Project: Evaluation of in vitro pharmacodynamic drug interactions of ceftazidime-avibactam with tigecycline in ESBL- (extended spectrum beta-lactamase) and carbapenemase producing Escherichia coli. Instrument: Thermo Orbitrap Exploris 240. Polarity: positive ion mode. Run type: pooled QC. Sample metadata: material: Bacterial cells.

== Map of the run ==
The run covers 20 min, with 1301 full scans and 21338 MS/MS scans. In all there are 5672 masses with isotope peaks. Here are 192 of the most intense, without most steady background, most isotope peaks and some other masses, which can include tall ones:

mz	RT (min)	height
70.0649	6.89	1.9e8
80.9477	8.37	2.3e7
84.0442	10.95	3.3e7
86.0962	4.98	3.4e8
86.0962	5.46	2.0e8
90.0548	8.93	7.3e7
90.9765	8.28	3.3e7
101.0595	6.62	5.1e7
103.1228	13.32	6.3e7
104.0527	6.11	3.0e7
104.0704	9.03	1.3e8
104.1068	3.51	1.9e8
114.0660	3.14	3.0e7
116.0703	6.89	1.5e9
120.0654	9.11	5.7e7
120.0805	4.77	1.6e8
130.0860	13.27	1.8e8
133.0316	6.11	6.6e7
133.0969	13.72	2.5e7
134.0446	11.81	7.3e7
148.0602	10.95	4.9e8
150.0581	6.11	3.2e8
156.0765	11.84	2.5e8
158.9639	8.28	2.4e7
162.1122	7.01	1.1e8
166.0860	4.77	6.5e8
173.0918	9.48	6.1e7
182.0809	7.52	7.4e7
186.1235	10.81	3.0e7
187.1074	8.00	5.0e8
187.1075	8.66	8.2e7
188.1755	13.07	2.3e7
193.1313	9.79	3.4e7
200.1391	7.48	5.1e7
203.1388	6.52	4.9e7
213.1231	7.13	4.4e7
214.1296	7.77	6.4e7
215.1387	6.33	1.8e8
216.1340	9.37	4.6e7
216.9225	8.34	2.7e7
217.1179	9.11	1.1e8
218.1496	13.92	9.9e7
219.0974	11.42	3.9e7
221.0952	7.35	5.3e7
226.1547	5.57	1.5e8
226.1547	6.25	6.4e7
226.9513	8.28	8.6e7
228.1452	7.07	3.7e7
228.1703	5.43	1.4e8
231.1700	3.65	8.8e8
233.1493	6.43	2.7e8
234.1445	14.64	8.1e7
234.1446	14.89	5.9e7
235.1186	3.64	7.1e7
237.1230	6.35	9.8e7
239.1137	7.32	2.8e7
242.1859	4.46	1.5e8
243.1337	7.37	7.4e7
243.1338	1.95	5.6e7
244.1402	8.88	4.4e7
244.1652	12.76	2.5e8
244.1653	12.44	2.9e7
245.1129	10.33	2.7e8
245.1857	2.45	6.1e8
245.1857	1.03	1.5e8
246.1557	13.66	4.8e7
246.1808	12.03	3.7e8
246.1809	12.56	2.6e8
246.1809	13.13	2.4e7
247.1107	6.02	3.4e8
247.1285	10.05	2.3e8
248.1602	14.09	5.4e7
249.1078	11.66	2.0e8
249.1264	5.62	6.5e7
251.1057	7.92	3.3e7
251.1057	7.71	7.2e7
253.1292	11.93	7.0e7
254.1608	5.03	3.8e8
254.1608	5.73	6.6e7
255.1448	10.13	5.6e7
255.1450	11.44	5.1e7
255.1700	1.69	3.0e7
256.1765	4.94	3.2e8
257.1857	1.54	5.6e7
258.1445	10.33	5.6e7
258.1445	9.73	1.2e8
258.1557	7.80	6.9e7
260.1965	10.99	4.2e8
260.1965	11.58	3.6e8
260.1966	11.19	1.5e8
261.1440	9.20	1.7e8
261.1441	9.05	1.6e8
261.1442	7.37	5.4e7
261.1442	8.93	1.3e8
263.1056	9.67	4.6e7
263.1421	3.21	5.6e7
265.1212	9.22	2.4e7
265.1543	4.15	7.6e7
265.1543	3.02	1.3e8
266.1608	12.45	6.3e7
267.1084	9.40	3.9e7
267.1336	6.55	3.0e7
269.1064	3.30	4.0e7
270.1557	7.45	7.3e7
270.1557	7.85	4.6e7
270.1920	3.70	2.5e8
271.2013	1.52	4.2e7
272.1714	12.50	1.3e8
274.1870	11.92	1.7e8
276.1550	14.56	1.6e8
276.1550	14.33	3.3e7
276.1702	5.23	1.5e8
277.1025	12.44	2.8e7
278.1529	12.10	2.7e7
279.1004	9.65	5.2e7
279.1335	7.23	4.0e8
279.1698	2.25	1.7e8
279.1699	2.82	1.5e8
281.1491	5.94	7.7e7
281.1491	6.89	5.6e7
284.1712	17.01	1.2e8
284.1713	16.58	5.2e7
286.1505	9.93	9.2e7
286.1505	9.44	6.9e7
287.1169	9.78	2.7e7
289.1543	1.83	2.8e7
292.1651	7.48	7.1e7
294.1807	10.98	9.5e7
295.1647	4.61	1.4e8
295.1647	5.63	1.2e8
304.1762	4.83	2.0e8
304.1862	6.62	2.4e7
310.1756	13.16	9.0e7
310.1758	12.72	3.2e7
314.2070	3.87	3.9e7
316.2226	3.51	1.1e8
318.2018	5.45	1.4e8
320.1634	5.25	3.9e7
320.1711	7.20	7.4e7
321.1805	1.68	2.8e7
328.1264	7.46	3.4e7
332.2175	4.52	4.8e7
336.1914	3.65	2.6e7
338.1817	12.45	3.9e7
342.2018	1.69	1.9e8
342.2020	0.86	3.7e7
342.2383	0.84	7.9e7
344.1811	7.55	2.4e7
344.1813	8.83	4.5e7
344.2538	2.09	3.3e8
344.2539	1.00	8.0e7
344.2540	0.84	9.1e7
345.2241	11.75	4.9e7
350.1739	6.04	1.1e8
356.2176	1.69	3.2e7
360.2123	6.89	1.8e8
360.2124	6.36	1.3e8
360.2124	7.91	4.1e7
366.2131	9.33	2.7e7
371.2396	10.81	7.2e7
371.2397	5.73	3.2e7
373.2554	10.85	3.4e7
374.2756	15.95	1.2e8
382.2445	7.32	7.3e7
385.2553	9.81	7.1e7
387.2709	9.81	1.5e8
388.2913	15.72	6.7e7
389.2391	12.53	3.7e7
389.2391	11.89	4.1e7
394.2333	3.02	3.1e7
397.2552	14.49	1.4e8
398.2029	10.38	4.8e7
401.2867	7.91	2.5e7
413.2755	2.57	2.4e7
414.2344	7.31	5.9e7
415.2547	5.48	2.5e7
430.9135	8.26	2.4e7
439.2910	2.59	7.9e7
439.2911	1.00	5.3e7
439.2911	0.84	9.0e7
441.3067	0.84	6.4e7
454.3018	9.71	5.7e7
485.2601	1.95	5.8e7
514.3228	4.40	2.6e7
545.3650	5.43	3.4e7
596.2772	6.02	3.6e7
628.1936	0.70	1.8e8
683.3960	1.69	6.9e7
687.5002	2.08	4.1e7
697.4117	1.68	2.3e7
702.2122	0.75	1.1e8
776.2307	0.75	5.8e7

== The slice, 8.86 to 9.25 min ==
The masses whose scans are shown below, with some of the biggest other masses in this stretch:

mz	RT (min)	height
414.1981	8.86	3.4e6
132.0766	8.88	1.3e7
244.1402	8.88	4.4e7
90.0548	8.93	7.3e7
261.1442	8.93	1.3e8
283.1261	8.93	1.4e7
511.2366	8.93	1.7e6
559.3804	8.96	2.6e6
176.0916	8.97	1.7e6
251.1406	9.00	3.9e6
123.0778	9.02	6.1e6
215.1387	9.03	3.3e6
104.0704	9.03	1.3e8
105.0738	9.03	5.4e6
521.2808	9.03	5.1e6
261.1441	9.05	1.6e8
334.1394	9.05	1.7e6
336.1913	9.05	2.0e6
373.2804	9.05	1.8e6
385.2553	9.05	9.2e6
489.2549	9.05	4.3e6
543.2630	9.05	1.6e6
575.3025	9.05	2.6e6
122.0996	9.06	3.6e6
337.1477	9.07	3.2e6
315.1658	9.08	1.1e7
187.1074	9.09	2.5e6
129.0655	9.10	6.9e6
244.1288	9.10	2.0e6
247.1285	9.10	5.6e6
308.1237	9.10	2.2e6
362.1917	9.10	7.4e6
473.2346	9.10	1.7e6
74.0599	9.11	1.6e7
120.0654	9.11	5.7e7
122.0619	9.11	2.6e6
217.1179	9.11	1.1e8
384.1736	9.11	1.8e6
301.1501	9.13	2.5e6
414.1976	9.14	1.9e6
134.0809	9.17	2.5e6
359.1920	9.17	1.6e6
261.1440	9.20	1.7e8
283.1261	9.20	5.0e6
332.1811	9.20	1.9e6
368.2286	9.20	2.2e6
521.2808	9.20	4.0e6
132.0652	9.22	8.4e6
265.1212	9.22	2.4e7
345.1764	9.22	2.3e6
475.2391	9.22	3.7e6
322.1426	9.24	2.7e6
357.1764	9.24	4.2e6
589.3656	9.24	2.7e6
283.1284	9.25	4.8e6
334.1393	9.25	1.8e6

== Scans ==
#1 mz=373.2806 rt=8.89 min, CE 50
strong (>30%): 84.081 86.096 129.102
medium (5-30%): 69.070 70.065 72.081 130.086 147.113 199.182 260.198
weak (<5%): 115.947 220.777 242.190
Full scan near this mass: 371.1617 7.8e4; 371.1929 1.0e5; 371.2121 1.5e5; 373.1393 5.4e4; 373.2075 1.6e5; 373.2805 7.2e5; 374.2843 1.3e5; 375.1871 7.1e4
Tentatively Leu-Lys-Leu, CC(C)CC(N)C(=O)NC(CCCCN)C(=O)NC(CC(C)C)C(=O)O or a related isomer (C18H36N4O4, [M+H]+). Confidence 0.52. Class: Polypeptides.
Annotated peaks:
  147.113 C6H15N2O2+
  130.086 C6H12NO2+
  129.102 C6H13N2O+
  86.096 C5H12N+
  84.081 C5H10N+
  72.081 C4H10N+
  70.065 C4H8N+
  69.070 C5H9+

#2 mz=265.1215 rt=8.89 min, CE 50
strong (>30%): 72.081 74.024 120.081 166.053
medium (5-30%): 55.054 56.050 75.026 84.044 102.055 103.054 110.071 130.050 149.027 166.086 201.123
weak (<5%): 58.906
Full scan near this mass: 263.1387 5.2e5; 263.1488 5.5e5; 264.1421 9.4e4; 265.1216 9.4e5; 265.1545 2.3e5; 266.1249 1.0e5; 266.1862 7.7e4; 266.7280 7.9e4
Tentatively CC(C)C(N)C(=O)NC(CC[S+](C)[O-])C(=O)O or a related isomer (C10H20N2O4S, [M+H]+). Confidence 0.65. Class: Carboxylic acids and derivatives.
Annotated peaks:
  201.123 C9H17N2O3+
  166.086 C9H12NO2+
  166.053 C5H12NO3S+
  149.027 C5H9O3S+
  130.050 C5H8NO3+
  120.081 C8H10N+
  103.054 C8H7+
  102.055 C4H8NO2+
  84.044 C4H6NO+
  74.024 C2H4NO2+
  72.081 C4H10N+
  56.050 C3H6N+
  55.054 C4H7+

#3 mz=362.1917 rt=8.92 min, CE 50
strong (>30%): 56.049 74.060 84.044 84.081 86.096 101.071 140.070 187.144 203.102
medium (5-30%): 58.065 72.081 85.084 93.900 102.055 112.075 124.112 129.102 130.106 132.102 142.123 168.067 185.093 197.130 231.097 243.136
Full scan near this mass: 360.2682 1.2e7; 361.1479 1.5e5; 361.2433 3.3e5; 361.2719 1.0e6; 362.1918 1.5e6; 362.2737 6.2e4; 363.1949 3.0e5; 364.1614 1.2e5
Tentatively Thr-Glu-Ile, CCC(C)C(NC(=O)C(CCC(=O)O)NC(=O)C(N)C(C)O)C(=O)O or a related isomer (C15H27N3O7, [M+H]+). Confidence 0.51.
Annotated peaks:
  231.097 C9H15N2O5+
  203.102 C8H15N2O4+
  187.144 C9H19N2O2+
  185.093 C8H13N2O3+
  142.123 C8H16NO+
  140.070 C7H10NO2+
  132.102 C6H14NO2+
  129.102 C6H13N2O+
  124.112 C8H14N+
  112.075 C6H10NO+
  102.055 C4H8NO2+
  101.071 C4H9N2O+
  86.096 C5H12N+
  84.081 C5H10N+
  84.044 C4H6NO+
  74.060 C3H8NO+
  72.081 C4H10N+
  58.065 C3H8N+
  56.049 C3H6N+
Possible structures for C15H27N3O7 [M+H]+ (probability):
  Thr-Glu-Ile, CCC(C)C(NC(=O)C(CCC(=O)O)NC(=O)C(N)C(C)O)C(=O)O (0.17)
  Thr-Ile-Glu, CCC(C)C(NC(=O)C(N)C(C)O)C(=O)NC(CCC(=O)O)C(=O)O (0.03)
  none of these (0.80)

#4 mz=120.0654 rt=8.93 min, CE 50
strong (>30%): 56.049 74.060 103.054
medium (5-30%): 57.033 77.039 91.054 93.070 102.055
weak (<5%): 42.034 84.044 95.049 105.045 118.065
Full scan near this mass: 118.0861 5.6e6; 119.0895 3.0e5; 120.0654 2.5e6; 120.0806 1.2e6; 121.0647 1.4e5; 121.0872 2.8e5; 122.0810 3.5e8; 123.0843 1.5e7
The ion is C4H10NO3+. Confidence 1.00. Class: Carboxylic acids and derivatives.
Annotated peaks:
  102.055 C4H8NO2+
  74.060 C3H8NO+
  57.033 C3H5O+
  56.049 C3H6N+

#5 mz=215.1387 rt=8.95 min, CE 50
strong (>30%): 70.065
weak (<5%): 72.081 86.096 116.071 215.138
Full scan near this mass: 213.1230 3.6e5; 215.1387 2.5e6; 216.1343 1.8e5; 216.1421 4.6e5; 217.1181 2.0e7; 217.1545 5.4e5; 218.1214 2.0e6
Likely H-Pro-Val-OH, CC(C)C(NC(=O)C1CCCN1)C(=O)O or a close isomer (C10H18N2O3, [M+H]+). Confidence 0.78. Class: Carboxylic acids and derivatives.
Annotated peaks:
  215.138 C10H19N2O3+ precursor
  86.096 C5H12N+
  70.065 C4H8N+

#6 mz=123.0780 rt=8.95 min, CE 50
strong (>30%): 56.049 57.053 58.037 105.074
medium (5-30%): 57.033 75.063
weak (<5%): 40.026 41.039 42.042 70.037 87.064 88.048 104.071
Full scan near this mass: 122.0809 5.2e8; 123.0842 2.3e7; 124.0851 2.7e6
Low-mass fragments fit 57.033 C3H5O+, 56.049 C3H6N+. No confident formula. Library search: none. The spectrum may be mixed.

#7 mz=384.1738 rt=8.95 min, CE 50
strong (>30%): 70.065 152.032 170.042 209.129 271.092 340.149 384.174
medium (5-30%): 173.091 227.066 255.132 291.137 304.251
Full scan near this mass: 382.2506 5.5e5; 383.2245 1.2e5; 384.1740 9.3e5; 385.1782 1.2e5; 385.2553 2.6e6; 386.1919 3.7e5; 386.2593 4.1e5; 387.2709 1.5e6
Elutes with scan 3, and the two masses fit one molecule, C15H27N3O7, as [M+H]+ there and [M+Na]+ here. Going by this scan only: Tentatively Thr-Ile-Glu, CCC(C)C(NC(=O)C(N)C(C)O)C(=O)NC(CCC(=O)O)C(=O)O or a related isomer (C15H27N3O7, [M+Na]+). Confidence 0.51.
Annotated peaks:
  384.174 C15H27N3NaO7+ precursor
  271.092 C11H15N2O6+
  255.132 C10H20N2NaO4+
  227.066 C9H11N2O5+
  173.091 C7H13N2O3+
  170.042 C5H9NNaO4+
  152.032 C5H7NNaO3+
  70.065 C4H8N+

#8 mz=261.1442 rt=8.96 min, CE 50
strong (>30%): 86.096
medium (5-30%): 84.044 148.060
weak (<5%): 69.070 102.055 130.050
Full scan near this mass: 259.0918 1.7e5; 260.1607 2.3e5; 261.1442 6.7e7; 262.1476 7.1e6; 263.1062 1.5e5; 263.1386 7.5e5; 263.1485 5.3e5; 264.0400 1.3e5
Likely Leu-Glu, CC(C)CC(N)C(=O)NC(CCC(=O)O)C(=O)O or a close isomer (C11H20N2O5, [M+H]+). Confidence 0.88. Class: Carboxylic acids and derivatives.
Annotated peaks:
  148.060 C5H10NO4+
  130.050 C5H8NO3+
  86.096 C5H12N+
  84.044 C4H6NO+

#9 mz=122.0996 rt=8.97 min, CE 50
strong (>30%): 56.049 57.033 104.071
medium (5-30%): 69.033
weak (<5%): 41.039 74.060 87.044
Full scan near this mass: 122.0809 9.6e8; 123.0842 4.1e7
No confident formula. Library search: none. The spectrum may be mixed.

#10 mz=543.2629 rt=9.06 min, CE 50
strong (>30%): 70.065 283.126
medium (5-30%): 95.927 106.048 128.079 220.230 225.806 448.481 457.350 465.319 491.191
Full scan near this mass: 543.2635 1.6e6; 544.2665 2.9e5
Comes out with scan 8, and the two masses fit one molecule, C11H20N2O5, as [M+H]+ there and [2M+Na]+ here. Likely Leu-Glu, CC(C)CC(N)C(=O)NC(CCC(=O)O)C(=O)O or a close isomer (C11H20N2O5, [2M+Na]+). Confidence 0.79. Class: Carboxylic acids and derivatives. Another ion of the same compound would help confirm this.
Annotated peaks:
  283.126 C11H20N2NaO5+
  128.079 C3H11N3NaO+
  70.065 C4H8N+

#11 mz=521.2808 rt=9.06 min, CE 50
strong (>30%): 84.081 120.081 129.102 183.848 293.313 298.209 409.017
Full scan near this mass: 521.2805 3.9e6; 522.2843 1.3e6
Tentatively Leu-Glu, CC(C)CC(N)C(=O)NC(CCC(=O)O)C(=O)O or a related isomer (C11H20N2O5, [2M+H]+). Another ion of the same compound would help confirm this. Confidence 0.65.
Annotated peaks:
  129.102 C6H13N2O+
  120.081 C8H10N+
  84.081 C5H10N+

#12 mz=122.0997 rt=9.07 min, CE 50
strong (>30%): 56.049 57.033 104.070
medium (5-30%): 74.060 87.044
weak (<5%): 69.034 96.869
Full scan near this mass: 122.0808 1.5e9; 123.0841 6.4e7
No confident formula. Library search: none. The spectrum may be mixed.

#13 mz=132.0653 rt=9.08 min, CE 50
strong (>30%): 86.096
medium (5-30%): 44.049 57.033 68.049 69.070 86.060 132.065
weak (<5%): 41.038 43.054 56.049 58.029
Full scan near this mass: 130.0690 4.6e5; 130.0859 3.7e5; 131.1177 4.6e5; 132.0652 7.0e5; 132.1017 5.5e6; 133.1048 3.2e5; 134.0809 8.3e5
The ion is C5H10NO3+. Much of the strong signal is not assigned to this ion. The spectrum may be mixed.

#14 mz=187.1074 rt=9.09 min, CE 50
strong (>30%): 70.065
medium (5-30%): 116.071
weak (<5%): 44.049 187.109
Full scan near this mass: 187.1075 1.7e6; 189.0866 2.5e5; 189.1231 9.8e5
Tentatively Alanyl-proline, CC(N)C(=O)N1CCCC1C(=O)O or a related isomer (C8H14N2O3, [M+H]+). Confidence 0.62. Class: Carboxylic acids and derivatives.
Annotated peaks:
  187.109 C8H15N2O3+ precursor
  116.071 C5H10NO2+
  70.065 C4H8N+

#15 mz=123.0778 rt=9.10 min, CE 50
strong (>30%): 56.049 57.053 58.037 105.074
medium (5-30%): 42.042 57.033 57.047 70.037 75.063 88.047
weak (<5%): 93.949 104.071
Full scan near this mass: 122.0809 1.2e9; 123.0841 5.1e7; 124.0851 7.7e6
Low-mass fragments fit 57.033 C3H5O+, 56.049 C3H6N+. No confident formula. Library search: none. The spectrum may be mixed.

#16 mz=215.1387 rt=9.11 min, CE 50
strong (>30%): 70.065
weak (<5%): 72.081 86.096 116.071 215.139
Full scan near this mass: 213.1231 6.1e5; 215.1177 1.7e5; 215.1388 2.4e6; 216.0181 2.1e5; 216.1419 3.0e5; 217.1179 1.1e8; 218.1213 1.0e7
Likely H-Pro-Val-OH, CC(C)C(NC(=O)C1CCCN1)C(=O)O or a close isomer (C10H18N2O3, [M+H]+). Confidence 0.78. Class: Carboxylic acids and derivatives.
Annotated peaks:
  215.139 C10H19N2O3+ precursor
  70.065 C4H8N+

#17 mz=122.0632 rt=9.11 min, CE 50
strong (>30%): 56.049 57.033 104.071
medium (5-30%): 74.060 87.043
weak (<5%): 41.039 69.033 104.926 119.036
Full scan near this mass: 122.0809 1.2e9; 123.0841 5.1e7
Ion formula probably C4H12NOS+. Another ion of the same compound would help confirm this. Confidence 0.85. The spectrum may be mixed.
Annotated peaks:
  74.060 C3H8NO+
  57.033 C3H5O+
  56.049 C3H6N+

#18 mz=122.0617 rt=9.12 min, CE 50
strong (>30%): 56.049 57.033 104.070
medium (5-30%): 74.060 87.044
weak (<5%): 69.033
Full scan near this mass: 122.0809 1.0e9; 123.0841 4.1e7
Low-mass fragments fit 74.060 C3H8NO+, 56.049 C3H6N+. No confident formula. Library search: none. The spectrum may be mixed.

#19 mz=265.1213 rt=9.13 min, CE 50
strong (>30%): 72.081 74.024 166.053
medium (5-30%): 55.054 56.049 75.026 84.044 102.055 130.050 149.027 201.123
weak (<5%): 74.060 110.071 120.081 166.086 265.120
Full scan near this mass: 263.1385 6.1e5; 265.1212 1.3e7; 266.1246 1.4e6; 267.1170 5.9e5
Tentatively CC(C)C(N)C(=O)NC(CC[S+](C)[O-])C(=O)O or a related isomer (C10H20N2O4S, [M+H]+). Confidence 0.65. Class: Carboxylic acids and derivatives.
Annotated peaks:
  265.120 C10H21N2O4S+ precursor
  201.123 C9H17N2O3+
  166.053 C5H12NO3S+
  149.027 C5H9O3S+
  130.050 C5H8NO3+
  102.055 C4H8NO2+
  84.044 C4H6NO+
  74.024 C2H4NO2+
  72.081 C4H10N+
  56.049 C3H6N+
  55.054 C4H7+

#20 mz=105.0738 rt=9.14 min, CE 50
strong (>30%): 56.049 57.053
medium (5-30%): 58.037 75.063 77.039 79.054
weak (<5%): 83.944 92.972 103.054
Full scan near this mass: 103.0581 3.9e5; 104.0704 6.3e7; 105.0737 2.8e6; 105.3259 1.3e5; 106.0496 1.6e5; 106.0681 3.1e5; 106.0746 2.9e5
The ion is C4H10NO2+. What was isolated is the M+1 isotope of that ion.

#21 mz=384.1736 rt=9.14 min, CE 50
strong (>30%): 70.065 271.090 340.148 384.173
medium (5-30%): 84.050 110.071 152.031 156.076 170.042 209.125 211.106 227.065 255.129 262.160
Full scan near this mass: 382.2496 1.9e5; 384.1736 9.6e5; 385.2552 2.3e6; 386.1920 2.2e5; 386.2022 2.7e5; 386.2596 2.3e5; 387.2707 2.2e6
This mass peaks at the same time as that of scan 3, and the two masses fit one molecule, C15H27N3O7, as [M+H]+ there and [M+Na]+ here. From this scan alone: Tentatively Thr-Ile-Glu, CCC(C)C(NC(=O)C(N)C(C)O)C(=O)NC(CCC(=O)O)C(=O)O or a related isomer (C15H27N3O7, [M+Na]+). Confidence 0.51.
Annotated peaks:
  384.173 C15H27N3NaO7+ precursor
  340.148 C13H23N3NaO6+
  271.090 C9H16N2NaO6+
  211.106 C8H16N2NaO3+
  209.125 C9H18N2NaO2+
  170.042 C5H9NNaO4+
  152.031 C5H7NNaO3+
  110.071 C5H8N3+
  70.065 C4H8N+

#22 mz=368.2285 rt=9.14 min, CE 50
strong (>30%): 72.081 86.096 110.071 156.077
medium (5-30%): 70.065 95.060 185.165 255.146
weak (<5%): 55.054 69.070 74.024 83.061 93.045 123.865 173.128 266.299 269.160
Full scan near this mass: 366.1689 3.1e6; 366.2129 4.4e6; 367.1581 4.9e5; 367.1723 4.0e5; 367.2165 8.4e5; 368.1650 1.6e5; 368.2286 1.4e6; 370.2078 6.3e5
Likely formula C17H29N5O4 ([M+H]+, ion C17H30N5O4+). Confidence 1.00. Class: Polypeptides.
Annotated peaks:
  185.165 C10H21N2O+
  156.077 C6H10N3O2+
  110.071 C5H8N3+
  95.060 C5H7N2+
  86.096 C5H12N+
  72.081 C4H10N+
  70.065 C4H8N+
  69.070 C5H9+
  55.054 C4H7+

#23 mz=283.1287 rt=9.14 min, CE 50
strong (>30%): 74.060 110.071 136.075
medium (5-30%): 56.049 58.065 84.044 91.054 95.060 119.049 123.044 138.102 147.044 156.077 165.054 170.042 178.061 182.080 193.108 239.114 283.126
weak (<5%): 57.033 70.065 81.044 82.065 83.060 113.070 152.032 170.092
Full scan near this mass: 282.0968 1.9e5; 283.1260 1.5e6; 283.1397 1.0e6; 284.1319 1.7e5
Likely Thr-Tyr, CC(O)C(N)C(=O)NC(Cc1ccc(O)cc1)C(=O)O or a close isomer (C13H18N2O5, [M+H]+). Confidence 0.74. Class: Carboxylic acids and derivatives.
Annotated peaks:
  283.126 C13H19N2O5+ precursor
  182.080 C9H12NO3+
  165.054 C9H9O3+
  147.044 C9H7O2+
  136.075 C8H10NO+
  123.044 C7H7O2+
  119.049 C8H7O+
  95.060 C5H7N2+
  91.054 C7H7+
  84.044 C4H6NO+
  74.060 C3H8NO+
  58.065 C3H8N+
  57.033 C3H5O+
  56.049 C3H6N+

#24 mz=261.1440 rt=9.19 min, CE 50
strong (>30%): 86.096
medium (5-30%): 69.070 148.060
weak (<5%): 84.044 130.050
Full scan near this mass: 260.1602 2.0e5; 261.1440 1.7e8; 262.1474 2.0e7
C11H20N2O5, [M+H]+: Leu-Glu or an isomer (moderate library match). CC(C)CC(N)C(=O)NC(CCC(=O)O)C(=O)O Ambiguous: Isoleucylglutamate (CCC(C)C(N)C(=O)NC(CCC(=O)O)C(=O)O) fits too.
Annotated peaks:
  148.060 C5H10NO4+
  130.050 C5H8NO3+
  86.096 C5H12N+
  84.044 C4H6NO+
  69.070 C5H9+

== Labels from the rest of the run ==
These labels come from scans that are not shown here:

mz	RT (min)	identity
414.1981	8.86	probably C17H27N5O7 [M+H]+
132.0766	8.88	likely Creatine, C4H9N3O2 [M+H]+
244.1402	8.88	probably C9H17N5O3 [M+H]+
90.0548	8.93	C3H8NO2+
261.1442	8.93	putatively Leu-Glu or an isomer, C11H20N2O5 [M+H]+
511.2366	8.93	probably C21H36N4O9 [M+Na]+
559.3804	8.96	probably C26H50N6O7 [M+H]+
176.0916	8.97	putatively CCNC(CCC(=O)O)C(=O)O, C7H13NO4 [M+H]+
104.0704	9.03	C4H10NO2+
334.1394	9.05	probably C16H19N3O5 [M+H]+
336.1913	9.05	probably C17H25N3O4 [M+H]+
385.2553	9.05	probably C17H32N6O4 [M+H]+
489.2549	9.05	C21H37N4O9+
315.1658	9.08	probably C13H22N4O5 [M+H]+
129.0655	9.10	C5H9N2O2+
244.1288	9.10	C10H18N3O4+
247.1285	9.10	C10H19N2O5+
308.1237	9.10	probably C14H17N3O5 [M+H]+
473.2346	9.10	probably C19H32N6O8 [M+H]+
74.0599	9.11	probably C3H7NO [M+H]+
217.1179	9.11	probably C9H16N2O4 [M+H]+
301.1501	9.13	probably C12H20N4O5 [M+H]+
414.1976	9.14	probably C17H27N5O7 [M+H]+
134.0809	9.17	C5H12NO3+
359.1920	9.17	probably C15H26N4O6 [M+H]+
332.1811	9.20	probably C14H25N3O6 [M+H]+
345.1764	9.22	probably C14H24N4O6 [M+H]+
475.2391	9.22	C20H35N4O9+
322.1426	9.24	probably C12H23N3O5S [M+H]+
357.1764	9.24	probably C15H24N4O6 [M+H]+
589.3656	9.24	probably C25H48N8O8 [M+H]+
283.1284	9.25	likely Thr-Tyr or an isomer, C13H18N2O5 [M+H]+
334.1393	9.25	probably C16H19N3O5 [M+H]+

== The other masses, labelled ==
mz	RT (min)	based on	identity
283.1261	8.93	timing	probably [M+Na]+ of the molecule that gives 261.1442 (putatively Leu-Glu or an isomer)
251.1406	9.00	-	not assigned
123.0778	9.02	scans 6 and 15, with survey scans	probably an isotope peak of 122.0809
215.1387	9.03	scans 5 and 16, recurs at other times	likely H-Pro-Val-OH or an isomer, C10H18N2O3 [M+H]+ (perhaps background, or a peak's tail)
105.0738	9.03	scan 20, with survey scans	probably an isotope peak of 104.0704
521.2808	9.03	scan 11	tentatively Leu-Glu or an isomer, C11H20N2O5 [2M+H]+
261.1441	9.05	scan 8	likely Leu-Glu or an isomer, C11H20N2O5 [M+H]+
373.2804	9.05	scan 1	tentatively Leu-Lys-Leu or an isomer, C18H36N4O4 [M+H]+
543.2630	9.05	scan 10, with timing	probably [2M+Na]+ of the molecule that gives 261.1441 (likely Leu-Glu or an isomer)
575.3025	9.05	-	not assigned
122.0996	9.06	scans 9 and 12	not assigned
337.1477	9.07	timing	probably [M+Na]+ of the molecule that gives 315.1658 (C13H22N4O5)
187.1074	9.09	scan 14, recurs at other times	tentatively Alanyl-proline or an isomer, C8H14N2O3 [M+H]+ (perhaps background, or a peak's tail)
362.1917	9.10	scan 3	tentatively Thr-Glu-Ile or an isomer, C15H27N3O7 [M+H]+
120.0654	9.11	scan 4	C4H10NO3+
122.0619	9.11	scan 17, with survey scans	probably an isotope peak of 120.0654, and not the ion that its scan alone suggests
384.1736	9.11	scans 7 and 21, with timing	tentatively Thr-Ile-Glu or an isomer, C15H27N3O7 [M+Na]+, though it may just be [M+Na]+ of the molecule that gives 362.1917 (tentatively Thr-Glu-Ile or an isomer)
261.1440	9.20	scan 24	tentatively Leu-Glu or an isomer, C11H20N2O5 [M+H]+
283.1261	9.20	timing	probably [M+Na]+ of the molecule that gives 261.1440 (tentatively Leu-Glu or an isomer)
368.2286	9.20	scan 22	probably C17H29N5O4 [M+H]+
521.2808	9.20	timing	probably [2M+H]+ of the molecule that gives 261.1440 (tentatively Leu-Glu or an isomer)
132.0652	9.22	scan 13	probably C5H10NO3+ (the spectrum may be mixed)
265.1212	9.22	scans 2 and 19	tentatively CC(C)C(N)C(=O)NC(CC[S+](C)[O-])C(=O)O or an isomer, C10H20N2O4S [M+H]+

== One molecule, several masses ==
- At 8.93 min, 2 masses probably come from one molecule, putatively Leu-Glu or an isomer (C11H20N2O5): 261.1442 [M+H]+ and 283.1261 [M+Na]+.
- At 9.05 min, 2 masses probably come from one molecule, likely Leu-Glu or an isomer (C11H20N2O5): 261.1441 [M+H]+ and 543.2630 [2M+Na]+.
- At 9.08 min, 2 masses probably come from one molecule, C13H22N4O5: 315.1658 [M+H]+ and 337.1477 [M+Na]+.
- At 9.20 min, 3 masses probably come from one molecule, tentatively Leu-Glu or an isomer (C11H20N2O5): 261.1440 [M+H]+, 283.1261 [M+Na]+ and 521.2808 [2M+H]+.